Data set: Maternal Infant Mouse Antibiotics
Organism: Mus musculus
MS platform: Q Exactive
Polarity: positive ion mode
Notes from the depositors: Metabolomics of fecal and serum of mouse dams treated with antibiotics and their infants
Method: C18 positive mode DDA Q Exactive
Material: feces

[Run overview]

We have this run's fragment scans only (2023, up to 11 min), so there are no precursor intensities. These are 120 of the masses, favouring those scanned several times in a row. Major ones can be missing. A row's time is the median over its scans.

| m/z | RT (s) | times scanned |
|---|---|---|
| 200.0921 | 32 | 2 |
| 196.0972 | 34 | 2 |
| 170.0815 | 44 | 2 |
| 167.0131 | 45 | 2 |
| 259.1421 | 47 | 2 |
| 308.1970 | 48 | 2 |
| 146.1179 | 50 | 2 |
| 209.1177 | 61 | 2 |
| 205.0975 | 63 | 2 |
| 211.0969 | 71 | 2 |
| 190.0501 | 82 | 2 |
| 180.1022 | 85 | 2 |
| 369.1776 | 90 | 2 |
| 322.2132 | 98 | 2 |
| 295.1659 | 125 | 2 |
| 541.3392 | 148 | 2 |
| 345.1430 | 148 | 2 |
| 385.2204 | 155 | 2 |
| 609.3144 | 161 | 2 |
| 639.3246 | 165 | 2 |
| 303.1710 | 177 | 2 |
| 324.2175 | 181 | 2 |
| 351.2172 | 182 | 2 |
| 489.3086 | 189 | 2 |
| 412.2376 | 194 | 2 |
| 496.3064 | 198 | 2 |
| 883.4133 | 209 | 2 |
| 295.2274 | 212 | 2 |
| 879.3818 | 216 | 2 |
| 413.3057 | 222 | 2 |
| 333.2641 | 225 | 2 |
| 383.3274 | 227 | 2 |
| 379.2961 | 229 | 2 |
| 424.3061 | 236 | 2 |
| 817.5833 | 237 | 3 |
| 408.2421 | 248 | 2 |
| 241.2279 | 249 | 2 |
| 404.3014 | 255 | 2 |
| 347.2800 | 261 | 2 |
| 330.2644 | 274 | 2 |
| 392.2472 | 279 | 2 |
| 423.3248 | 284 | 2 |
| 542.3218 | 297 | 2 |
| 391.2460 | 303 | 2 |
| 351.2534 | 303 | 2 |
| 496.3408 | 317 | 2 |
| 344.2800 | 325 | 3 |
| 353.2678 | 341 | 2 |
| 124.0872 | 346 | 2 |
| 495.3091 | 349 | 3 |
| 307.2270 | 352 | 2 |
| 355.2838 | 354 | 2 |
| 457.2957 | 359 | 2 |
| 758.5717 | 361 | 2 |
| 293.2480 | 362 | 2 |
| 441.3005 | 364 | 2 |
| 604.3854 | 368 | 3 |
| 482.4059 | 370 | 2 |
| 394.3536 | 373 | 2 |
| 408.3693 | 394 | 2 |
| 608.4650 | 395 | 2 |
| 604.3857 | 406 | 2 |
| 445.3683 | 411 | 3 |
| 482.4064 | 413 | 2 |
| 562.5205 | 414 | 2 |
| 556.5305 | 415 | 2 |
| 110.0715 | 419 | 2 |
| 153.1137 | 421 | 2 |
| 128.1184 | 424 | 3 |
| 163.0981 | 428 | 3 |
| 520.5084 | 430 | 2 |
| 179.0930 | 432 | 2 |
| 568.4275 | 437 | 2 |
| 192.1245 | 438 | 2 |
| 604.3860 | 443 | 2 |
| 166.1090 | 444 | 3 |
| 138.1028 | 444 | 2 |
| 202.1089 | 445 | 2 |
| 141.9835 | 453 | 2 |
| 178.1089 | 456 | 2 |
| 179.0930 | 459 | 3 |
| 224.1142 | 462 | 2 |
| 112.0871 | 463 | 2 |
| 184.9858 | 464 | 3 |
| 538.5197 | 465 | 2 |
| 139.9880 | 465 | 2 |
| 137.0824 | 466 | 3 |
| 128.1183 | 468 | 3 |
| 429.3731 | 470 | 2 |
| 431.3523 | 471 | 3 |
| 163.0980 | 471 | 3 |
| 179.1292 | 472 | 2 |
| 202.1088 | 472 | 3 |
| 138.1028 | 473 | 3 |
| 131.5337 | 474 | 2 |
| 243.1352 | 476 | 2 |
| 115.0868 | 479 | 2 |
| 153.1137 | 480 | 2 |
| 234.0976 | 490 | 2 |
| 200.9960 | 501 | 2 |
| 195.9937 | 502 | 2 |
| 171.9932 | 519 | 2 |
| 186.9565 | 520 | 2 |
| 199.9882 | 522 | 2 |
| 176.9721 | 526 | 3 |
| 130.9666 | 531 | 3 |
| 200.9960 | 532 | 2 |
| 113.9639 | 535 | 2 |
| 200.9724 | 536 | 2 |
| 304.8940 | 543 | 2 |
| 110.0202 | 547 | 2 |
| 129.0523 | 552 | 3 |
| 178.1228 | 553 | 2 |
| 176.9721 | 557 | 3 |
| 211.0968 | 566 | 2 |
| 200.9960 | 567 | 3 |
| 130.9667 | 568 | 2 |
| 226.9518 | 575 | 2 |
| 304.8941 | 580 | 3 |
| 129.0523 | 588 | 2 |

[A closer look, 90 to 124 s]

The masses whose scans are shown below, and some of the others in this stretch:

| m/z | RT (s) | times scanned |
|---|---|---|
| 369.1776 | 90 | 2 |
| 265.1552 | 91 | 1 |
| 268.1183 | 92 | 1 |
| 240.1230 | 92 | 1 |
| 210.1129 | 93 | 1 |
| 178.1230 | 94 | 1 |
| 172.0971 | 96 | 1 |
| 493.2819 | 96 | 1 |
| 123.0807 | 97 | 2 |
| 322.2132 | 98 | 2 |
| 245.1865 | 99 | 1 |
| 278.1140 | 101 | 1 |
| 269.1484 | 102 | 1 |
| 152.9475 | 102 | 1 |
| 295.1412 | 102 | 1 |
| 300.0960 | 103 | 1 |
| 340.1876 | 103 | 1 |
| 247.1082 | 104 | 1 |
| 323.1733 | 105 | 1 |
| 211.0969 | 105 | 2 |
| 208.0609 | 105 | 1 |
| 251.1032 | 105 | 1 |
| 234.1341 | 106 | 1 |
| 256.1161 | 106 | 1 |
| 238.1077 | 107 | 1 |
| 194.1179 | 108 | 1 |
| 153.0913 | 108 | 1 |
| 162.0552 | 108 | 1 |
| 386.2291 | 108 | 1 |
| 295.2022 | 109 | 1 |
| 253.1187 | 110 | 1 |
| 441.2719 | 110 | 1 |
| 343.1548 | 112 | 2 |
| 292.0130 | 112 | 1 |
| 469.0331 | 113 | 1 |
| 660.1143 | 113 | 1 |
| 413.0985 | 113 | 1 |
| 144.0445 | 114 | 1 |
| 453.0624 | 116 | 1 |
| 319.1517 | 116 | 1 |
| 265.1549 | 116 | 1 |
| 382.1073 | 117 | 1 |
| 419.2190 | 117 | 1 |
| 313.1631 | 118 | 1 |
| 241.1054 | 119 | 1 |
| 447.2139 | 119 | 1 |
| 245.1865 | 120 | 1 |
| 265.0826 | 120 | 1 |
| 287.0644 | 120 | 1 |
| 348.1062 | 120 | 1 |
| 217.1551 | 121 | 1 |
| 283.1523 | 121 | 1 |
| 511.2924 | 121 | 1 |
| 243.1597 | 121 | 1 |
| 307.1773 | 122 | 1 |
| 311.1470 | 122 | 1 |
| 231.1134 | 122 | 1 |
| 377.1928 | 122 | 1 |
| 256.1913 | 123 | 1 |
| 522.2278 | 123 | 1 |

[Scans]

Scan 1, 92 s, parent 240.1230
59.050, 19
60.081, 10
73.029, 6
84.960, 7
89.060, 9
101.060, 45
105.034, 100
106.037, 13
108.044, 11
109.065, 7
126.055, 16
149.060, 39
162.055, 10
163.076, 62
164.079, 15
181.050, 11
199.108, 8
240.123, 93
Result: Tentative composition C12H18NO4+.
Fragment ions: 240.123 C12H18NO4+ precursor | 181.050 C9H9O4+ (loss of C3H9N) | 163.076 C10H11O2+ (loss of C2H7NO2) | 162.055 C9H8NO2+ | 149.060 C9H9O2+ (loss of C3H9NO2) | 126.055 C6H8NO2+ (loss of C6H10O2) | 109.065 C7H9O+ (loss of C5H9NO3) | 108.044 C6H6NO+ (loss of C6H12O3) | 105.034 C7H5O+ (loss of C5H13NO3) | 101.060 C5H9O2+ (loss of C7H9NO2) | 89.060 C4H9O2+ (loss of C8H9NO2) | 73.029 C3H5O2+ (loss of C9H13NO2) | 60.081 C3H10N+ (loss of C9H8O4) | 59.050 C3H7O+ (loss of C9H11NO3)

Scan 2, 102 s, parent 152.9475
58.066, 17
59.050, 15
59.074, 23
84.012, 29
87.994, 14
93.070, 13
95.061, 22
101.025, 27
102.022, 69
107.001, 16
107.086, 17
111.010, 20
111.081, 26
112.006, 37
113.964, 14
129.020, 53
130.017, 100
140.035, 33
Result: Not annotated.

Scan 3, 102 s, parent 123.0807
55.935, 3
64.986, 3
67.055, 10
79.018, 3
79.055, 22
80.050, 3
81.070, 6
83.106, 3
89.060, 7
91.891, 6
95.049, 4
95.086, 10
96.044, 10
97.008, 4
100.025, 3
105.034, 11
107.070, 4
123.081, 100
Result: Composition C8H11O+; not identified further. Possibly formed in the source.

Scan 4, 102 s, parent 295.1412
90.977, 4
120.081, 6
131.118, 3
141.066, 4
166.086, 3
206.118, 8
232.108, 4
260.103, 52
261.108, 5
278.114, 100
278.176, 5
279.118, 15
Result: Ion C13H19N4O4+, likely [M+NH4]+ of C13H15N3O4; structure open.
Fragment ions: 278.114 C13H16N3O4+ (loss of NH3) | 260.103 C13H14N3O3+ (loss of H2O + NH3) | 206.118 C12H16NO2+ (loss of CH3N3O2) | 120.081 C8H10N+ (loss of C5H9N3O4)

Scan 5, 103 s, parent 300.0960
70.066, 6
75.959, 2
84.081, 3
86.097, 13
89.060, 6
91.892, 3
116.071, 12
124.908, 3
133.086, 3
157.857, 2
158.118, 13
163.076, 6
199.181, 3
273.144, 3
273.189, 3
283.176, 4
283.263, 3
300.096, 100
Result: Appears at about the same time as scan 4, and the two masses fit one molecule, C13H15N3O4, as [M+NH4]+ there and [M+Na]+ here. That would make the ion C13H15N3NaO4+.

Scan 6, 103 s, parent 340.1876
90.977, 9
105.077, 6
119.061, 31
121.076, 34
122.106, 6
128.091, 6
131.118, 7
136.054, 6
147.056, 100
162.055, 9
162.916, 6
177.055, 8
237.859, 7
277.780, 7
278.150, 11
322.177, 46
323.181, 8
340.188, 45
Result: Ion C16H26N3O5+, likely [M+H]+ of C16H25N3O5; structure open. A better scan would help confirm this.
Fragment ions: 340.188 C16H26N3O5+ precursor | 322.177 C16H24N3O4+ (loss of H2O) | 278.150 C14H20N3O3+ (loss of C2H6O2) | 177.055 C10H9O3+ (loss of C6H17N3O2) | 162.055 C9H8NO2+ (loss of C7H18N2O3) | 147.056 C8H7N2O+ (loss of C8H19NO4) | 131.118 C6H15N2O+ | 121.076 C7H9N2+ | 119.061 C7H7N2+

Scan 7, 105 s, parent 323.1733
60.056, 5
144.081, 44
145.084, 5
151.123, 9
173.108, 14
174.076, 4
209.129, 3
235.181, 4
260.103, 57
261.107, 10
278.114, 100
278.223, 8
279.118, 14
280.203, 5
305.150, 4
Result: By mass alone: 173.108 C11H13N2+, 151.123 C9H15N2+, 144.081 C10H10N+.

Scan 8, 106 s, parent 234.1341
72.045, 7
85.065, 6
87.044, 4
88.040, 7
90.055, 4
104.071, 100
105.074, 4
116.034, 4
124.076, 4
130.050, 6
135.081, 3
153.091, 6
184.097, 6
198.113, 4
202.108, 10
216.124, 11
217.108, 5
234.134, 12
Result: Tentatively Methyl pantothenate, COC(=O)CCNC(=O)C(O)C(C)(C)CO (C10H19NO5, [M+H]+). Likely class: Carboxylic acids and derivatives.
Chance of each structure for C10H19NO5 [M+H]+: Methyl pantothenate, COC(=O)CCNC(=O)C(O)C(C)(C)CO, p=0.64 | none of these, p=0.36
Fragment ions: 234.134 C10H20NO5+ precursor | 217.108 C10H17O5+ (loss of NH3) | 216.124 C10H18NO4+ (loss of H2O) | 202.108 C9H16NO4+ (loss of CH4O) | 198.113 C10H16NO3+ (loss of 2 H2O) | 184.097 C9H14NO3+ | 153.091 C9H13O2+ | 130.050 C5H8NO3+ (loss of C5H12O2) | 104.071 C4H10NO2+ (loss of C6H10O3) | 88.040 C3H6NO2+ (loss of C7H14O3) | 87.044 C4H7O2+ (loss of C6H13NO3) | 85.065 C5H9O+ (loss of C5H11NO4) | 72.045 C3H6NO+ (loss of C7H14O4)

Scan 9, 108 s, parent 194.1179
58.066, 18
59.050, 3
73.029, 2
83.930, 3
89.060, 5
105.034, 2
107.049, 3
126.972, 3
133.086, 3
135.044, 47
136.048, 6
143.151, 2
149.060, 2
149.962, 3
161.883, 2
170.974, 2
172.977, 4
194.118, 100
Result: Tentative composition C11H16NO2+.
Chance of each structure for C11H16NO2 [M]+: (3-carboxyphenyl)methyl-trimethylazanium, C[N+](C)(C)Cc1cccc(C(=O)O)c1, p=0.37 | (4-carboxyphenyl)methyl-trimethylazanium, C[N+](C)(C)Cc1ccc(C(=O)O)cc1, p=0.05 | none of these, p=0.58
Fragment ions: 194.118 C11H16NO2+ precursor | 149.060 C9H9O2+ (loss of C2H7N) | 135.044 C8H7O2+ (loss of C3H9N) | 107.049 C7H7O+ (loss of C4H9NO) | 105.034 C7H5O+ (loss of C4H11NO) | 73.029 C3H5O2+ (loss of C8H11N) | 59.050 C3H7O+ (loss of C8H9NO) | 58.066 C3H8N+ (loss of C8H8O2)

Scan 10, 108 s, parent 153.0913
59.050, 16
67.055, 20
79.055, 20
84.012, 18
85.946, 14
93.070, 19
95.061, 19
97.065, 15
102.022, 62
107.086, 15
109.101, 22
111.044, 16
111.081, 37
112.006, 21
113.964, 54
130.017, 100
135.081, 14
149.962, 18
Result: Ion C9H13O2+, likely [M+H]+ of C9H12O2; structure open. Some main peaks are unassigned, so the spectrum may be mixed.

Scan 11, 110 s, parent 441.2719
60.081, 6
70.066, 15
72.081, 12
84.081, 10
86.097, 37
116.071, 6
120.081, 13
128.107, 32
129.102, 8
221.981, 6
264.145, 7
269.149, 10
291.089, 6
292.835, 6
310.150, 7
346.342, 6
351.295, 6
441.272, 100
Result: By mass alone: 129.102 C6H13N2O+, 128.107 C7H14NO+, 120.081 C8H10N+, 116.071 C5H10NO2+, 86.097 C5H12N+, 84.081 C5H10N+, 72.081 C4H10N+, 70.066 C4H8N+, 60.081 C3H10N+. Often a marker: 120.081 (phenylalanine immonium), 86.097 (leucine or isoleucine immonium), 84.081 (lysine or pipecolate immonium); isomers are possible. Candidate ion formulas, none certain: C21H37N4O6+, score 0.15.

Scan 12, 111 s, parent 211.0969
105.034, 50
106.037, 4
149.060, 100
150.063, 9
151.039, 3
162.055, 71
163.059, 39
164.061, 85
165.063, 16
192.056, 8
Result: Tentatively 2-(2-Hydroxyethoxy)ethyl benzoate, O=C(OCCOCCO)c1ccccc1 (C11H14O4, [M+H]+). Some main peaks are unassigned, so the spectrum may be mixed.

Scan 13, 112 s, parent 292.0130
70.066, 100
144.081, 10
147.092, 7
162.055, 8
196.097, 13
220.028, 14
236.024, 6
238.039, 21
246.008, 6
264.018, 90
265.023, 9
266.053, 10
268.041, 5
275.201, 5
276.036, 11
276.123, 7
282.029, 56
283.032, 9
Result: Precursor loses CO to 264.018. By mass alone: 70.066 C4H8N+. Often a marker: 70.066 (proline immonium); isomers are possible.

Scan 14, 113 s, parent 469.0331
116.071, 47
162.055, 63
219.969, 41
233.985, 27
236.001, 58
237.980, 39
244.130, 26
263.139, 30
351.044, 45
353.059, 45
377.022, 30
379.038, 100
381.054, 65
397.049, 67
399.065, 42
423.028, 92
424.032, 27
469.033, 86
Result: Precursor loses CH2O2 to 423.028. By mass alone: 116.071 C5H10NO2+.

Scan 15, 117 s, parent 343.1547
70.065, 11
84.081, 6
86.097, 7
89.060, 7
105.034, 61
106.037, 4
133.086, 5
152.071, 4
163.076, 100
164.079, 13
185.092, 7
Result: By mass alone: 89.060 C4H9O2+, 86.097 C5H12N+, 84.081 C5H10N+, 70.065 C4H8N+.

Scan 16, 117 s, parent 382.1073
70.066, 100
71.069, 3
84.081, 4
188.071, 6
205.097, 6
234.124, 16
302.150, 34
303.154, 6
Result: Ion C16H20N3O6S+, likely [M+H]+ of C16H19N3O6S; structure open. Likely class: Carboxylic acids and derivatives.
Chance of each structure for C16H19N3O6S [M+H]+: O=C(O)C(Cc1cn(S(=O)(=O)O)c2ccccc12)NC(=O)C1CCCN1 (in silico), p=0.13 | none of these, p=0.87
Fragment ions: 302.150 C16H20N3O3+ (loss of SO3) | 234.124 C12H16N3O2+ (loss of C4H4O4S) | 205.097 C11H13N2O2+ (loss of C5H7NO4S) | 188.071 C11H10NO2+ (loss of C5H10N2O4S) | 70.066 C4H8N+

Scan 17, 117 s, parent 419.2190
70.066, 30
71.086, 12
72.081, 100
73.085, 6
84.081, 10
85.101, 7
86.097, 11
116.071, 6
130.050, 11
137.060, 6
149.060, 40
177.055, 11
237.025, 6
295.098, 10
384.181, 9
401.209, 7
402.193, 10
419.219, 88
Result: Precursor loses NH3 to 402.193. Candidate ion formulas, none certain: C22H31N2O6+, score 0.73. The first would be C22H30N2O6 as [M+H]+. Assuming C22H31N2O6+: assigned product ions: 402.193 C22H28NO6+, 401.209 C22H29N2O5+, 384.181 C22H26NO5+, 177.055 C10H9O3+, 149.060 C9H9O2+, 137.060 C8H9O2+, 130.050 C5H8NO3+, 116.071 C5H10NO2+, 86.097 C5H12N+, 85.101 C6H13+, 84.081 C5H10N+, 72.081 C4H10N+, 71.086 C5H11+, 70.066 C4H8N+.

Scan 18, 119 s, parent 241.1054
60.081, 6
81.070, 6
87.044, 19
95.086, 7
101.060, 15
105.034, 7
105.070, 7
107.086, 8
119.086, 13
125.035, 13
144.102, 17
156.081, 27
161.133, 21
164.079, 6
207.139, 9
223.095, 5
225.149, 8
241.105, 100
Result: Tentative composition C10H18NaO5+. Another ion of the same compound would help confirm this.

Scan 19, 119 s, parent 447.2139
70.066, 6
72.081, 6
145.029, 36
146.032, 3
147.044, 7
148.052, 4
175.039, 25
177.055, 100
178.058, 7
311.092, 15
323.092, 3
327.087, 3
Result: By mass alone: 72.081 C4H10N+, 70.066 C4H8N+. Candidate ion formulas, none certain: C23H31N2O7+, score 0.11.

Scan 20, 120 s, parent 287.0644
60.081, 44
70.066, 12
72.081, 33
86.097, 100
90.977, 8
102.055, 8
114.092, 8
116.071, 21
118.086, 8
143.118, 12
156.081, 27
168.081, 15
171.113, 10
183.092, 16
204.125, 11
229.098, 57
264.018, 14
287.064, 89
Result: Tentative composition C12H12N2NaO5+. Another ion of the same compound would help confirm this.

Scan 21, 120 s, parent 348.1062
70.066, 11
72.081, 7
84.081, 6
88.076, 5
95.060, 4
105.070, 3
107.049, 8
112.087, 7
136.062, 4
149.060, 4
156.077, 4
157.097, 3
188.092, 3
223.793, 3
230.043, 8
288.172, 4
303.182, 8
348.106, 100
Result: By mass alone: 157.097 C7H13N2O2+, 156.077 C6H10N3O2+, 136.062 C5H6N5+, 112.087 C5H10N3+, 107.049 C7H7O+, 105.070 C8H9+, 95.060 C5H7N2+, 88.076 C4H10NO+, 84.081 C5H10N+, 72.081 C4H10N+, 70.066 C4H8N+. Often a marker: 136.062 (protonated adenine), 84.081 (lysine or pipecolate immonium), 70.066 (proline immonium); isomers are possible.

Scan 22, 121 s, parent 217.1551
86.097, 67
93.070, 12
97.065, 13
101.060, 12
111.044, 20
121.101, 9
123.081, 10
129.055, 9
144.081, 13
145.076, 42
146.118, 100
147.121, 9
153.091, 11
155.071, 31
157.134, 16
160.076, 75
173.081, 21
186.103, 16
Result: Ion C10H21N2O3+, likely [M+H]+ of C10H20N2O3; structure open. Likely class: Carboxylic acids and derivatives.
Fragment ions: 157.134 C8H17N2O+ (loss of C2H4O2) | 153.091 C9H13O2+ | 146.118 C7H16NO2+ (loss of C3H5NO) | 129.055 C6H9O3+ (loss of C4H12N2) | 123.081 C8H11O+ | 121.101 C9H13+ | 111.044 C6H7O2+ | 101.060 C5H9O2+ (loss of C5H12N2O) | 97.065 C6H9O+ (loss of C4H12N2O2) | 93.070 C7H9+ | 86.097 C5H12N+ (loss of C5H9NO3)

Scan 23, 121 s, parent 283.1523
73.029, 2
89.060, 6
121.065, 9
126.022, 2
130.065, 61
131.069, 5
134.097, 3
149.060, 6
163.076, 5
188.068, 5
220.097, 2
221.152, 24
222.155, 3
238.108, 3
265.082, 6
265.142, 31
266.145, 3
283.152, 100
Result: Ion C13H24NaO5+, likely [M+Na]+ of C13H24O5; structure open.
Fragment ions: 283.152 C13H24NaO5+ precursor | 265.142 C13H22NaO4+ (loss of H2O) | 221.152 C12H22NaO2+ (loss of CH2O3) | 163.076 C10H11O2+ | 149.060 C9H9O2+ | 121.065 C8H9O+ | 89.060 C4H9O2+ (loss of C9H15NaO3)

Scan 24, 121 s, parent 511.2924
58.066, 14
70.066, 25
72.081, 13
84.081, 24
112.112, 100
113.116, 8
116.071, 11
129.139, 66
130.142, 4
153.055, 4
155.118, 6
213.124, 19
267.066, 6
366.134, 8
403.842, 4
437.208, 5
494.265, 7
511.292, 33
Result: Tentative composition C28H39N4O5+.
Fragment ions: 511.292 C28H39N4O5+ precursor | 494.265 C28H36N3O5+ (loss of NH3) | 437.208 C25H29N2O5+ (loss of C3H10N2) | 366.134 C21H20NO5+ (loss of C7H19N3) | 267.066 C16H11O4+ | 213.124 C10H17N2O3+ | 155.118 C8H15N2O+ | 129.139 C7H17N2+ | 116.071 C5H10NO2+ | 112.112 C7H14N+ | 84.081 C5H10N+ | 72.081 C4H10N+ | 70.066 C4H8N+ | 58.066 C3H8N+

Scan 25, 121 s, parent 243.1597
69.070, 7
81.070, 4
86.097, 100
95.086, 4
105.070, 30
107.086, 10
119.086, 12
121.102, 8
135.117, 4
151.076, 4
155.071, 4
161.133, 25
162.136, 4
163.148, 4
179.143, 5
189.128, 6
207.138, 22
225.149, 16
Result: Precursor loses H2O to 225.149, 2 H2O to 207.138. By mass alone: 121.102 C9H13+, 107.086 C8H11+, 86.097 C5H12N+, 69.070 C5H9+. Often a marker: 86.097 (leucine or isoleucine immonium); isomers are possible.

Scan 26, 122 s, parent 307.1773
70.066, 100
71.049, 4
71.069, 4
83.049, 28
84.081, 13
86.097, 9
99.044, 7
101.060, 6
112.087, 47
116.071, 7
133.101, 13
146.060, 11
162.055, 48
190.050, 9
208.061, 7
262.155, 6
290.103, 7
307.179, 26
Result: Ion C15H23N4O3+, likely [M+H]+ of C15H22N4O3; structure open. A better scan would help confirm this.
Fragment ions: 307.179 C15H23N4O3+ precursor | 262.155 C14H20N3O2+ (loss of CH3NO) | 190.050 C10H8NO3+ (loss of C5H15N3) | 162.055 C9H8NO2+ (loss of C6H15N3O) | 146.060 C9H8NO+ (loss of C6H15N3O2) | 133.101 C10H13+ (loss of C5H10N4O3) | 116.071 C5H10NO2+ (loss of C10H13N3O) | 112.087 C5H10N3+ (loss of C10H13NO3) | 101.060 C5H9O2+ | 99.044 C5H7O2+ | 86.097 C5H12N+ | 84.081 C5H10N+ | 83.049 C5H7O+ | 70.066 C4H8N+

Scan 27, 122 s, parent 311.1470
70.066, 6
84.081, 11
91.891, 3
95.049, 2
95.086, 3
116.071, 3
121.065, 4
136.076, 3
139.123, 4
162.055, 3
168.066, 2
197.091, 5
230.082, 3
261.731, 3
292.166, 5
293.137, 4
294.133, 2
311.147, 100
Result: Precursor loses H2O to 293.137. Candidate ion formulas, none certain: C12H19N6O4+, score 0.77. The first would be C12H18N6O4 as [M+H]+. Assuming C12H19N6O4+: peaks explained: 293.137 C12H17N6O3+, 168.066 C8H10NO3+, 162.055 C9H8NO2+, 139.123 C8H15N2+, 136.076 C8H10NO+, 121.065 C8H9O+, 116.071 C5H10NO2+, 95.086 C7H11+, 95.049 C6H7O+, 84.081 C5H10N+, 70.066 C4H8N+.

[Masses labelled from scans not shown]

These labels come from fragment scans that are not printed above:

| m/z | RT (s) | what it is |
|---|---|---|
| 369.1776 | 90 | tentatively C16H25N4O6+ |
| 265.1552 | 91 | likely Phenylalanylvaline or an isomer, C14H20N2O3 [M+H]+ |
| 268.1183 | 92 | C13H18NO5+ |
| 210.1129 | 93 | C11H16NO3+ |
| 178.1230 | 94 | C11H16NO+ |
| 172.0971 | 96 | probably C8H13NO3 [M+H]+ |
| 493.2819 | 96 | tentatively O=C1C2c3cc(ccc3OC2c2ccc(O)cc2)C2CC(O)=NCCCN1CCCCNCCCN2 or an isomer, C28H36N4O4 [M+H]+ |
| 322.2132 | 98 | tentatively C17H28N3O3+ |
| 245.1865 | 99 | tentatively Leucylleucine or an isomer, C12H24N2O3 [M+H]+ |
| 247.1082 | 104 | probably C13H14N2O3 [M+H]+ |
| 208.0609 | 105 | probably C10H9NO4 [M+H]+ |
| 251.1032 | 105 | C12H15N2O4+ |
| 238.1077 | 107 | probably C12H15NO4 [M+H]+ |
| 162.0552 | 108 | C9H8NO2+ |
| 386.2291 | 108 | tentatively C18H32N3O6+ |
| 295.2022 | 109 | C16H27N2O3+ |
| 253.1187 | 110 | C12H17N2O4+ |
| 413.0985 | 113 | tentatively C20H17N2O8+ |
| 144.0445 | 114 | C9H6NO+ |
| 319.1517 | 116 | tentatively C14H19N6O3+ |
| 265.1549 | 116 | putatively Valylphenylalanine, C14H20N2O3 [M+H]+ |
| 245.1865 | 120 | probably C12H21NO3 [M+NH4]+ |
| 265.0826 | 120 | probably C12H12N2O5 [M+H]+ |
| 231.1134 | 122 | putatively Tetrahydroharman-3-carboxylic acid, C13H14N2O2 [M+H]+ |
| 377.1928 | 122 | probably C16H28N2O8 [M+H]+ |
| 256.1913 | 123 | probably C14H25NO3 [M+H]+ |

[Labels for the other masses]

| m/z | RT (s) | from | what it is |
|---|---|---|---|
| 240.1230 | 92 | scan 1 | tentatively C12H18NO4+ |
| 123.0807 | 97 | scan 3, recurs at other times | probably C8H11O+ (perhaps background, or a peak's tail) |
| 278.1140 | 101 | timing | probably [M+H]+ of the molecule that gives 295.1412 (C13H15N3O4) |
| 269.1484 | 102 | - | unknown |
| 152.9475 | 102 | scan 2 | unknown |
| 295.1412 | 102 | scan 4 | probably C13H15N3O4 [M+NH4]+ |
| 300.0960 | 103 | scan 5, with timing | probably [M+Na]+ of the molecule that gives 295.1412 (C13H15N3O4) |
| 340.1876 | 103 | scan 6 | probably C16H25N3O5 [M+H]+ |
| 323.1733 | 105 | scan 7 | unknown |
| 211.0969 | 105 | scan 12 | tentatively 2-(2-Hydroxyethoxy)ethyl benzoate, C11H14O4 [M+H]+ (the spectrum may be mixed), usually a lab contaminant |
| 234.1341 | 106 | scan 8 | tentatively Methyl pantothenate, C10H19NO5 [M+H]+ |
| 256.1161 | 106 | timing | probably [M+Na]+ of the molecule that gives 234.1341 (tentatively Methyl pantothenate) |
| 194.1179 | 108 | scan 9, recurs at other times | tentatively C11H16NO2+ (perhaps background, or a peak's tail) |
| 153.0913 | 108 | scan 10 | probably C9H12O2 [M+H]+ (the spectrum may be mixed) |
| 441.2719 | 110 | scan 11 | unknown |
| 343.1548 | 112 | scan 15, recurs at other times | unknown (perhaps background, or a peak's tail) |
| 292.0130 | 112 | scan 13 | unknown |
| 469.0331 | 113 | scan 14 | unknown |
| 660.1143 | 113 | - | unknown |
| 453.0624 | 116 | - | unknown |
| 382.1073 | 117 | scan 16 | probably C16H19N3O6S [M+H]+ |
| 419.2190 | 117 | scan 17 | unknown |
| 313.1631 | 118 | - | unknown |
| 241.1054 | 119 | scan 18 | tentatively C10H18NaO5+ |
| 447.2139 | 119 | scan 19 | unknown |
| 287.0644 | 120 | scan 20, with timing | probably [M+Na]+ of the molecule that gives 265.0826 (C12H12N2O5) |
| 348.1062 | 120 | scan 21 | unknown |
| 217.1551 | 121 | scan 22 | probably C10H20N2O3 [M+H]+ |
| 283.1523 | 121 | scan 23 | probably C13H24O5 [M+Na]+ |
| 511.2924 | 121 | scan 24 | tentatively C28H39N4O5+ |
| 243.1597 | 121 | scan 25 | unknown |
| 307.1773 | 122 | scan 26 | probably C15H22N4O3 [M+H]+ |
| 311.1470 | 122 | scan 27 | unknown |
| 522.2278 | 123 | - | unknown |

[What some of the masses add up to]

- At 102 s, 3 masses probably come from one molecule, C13H15N3O4: 295.1412 [M+NH4]+, 278.1140 [M+H]+ and 300.0960 [M+Na]+.
- At 106 s, 2 masses probably come from one molecule, tentatively Methyl pantothenate (C10H19NO5): 234.1341 [M+H]+ and 256.1161 [M+Na]+.
- At 120 s, 2 masses probably come from one molecule, C12H12N2O5: 265.0826 [M+H]+ and 287.0644 [M+Na]+.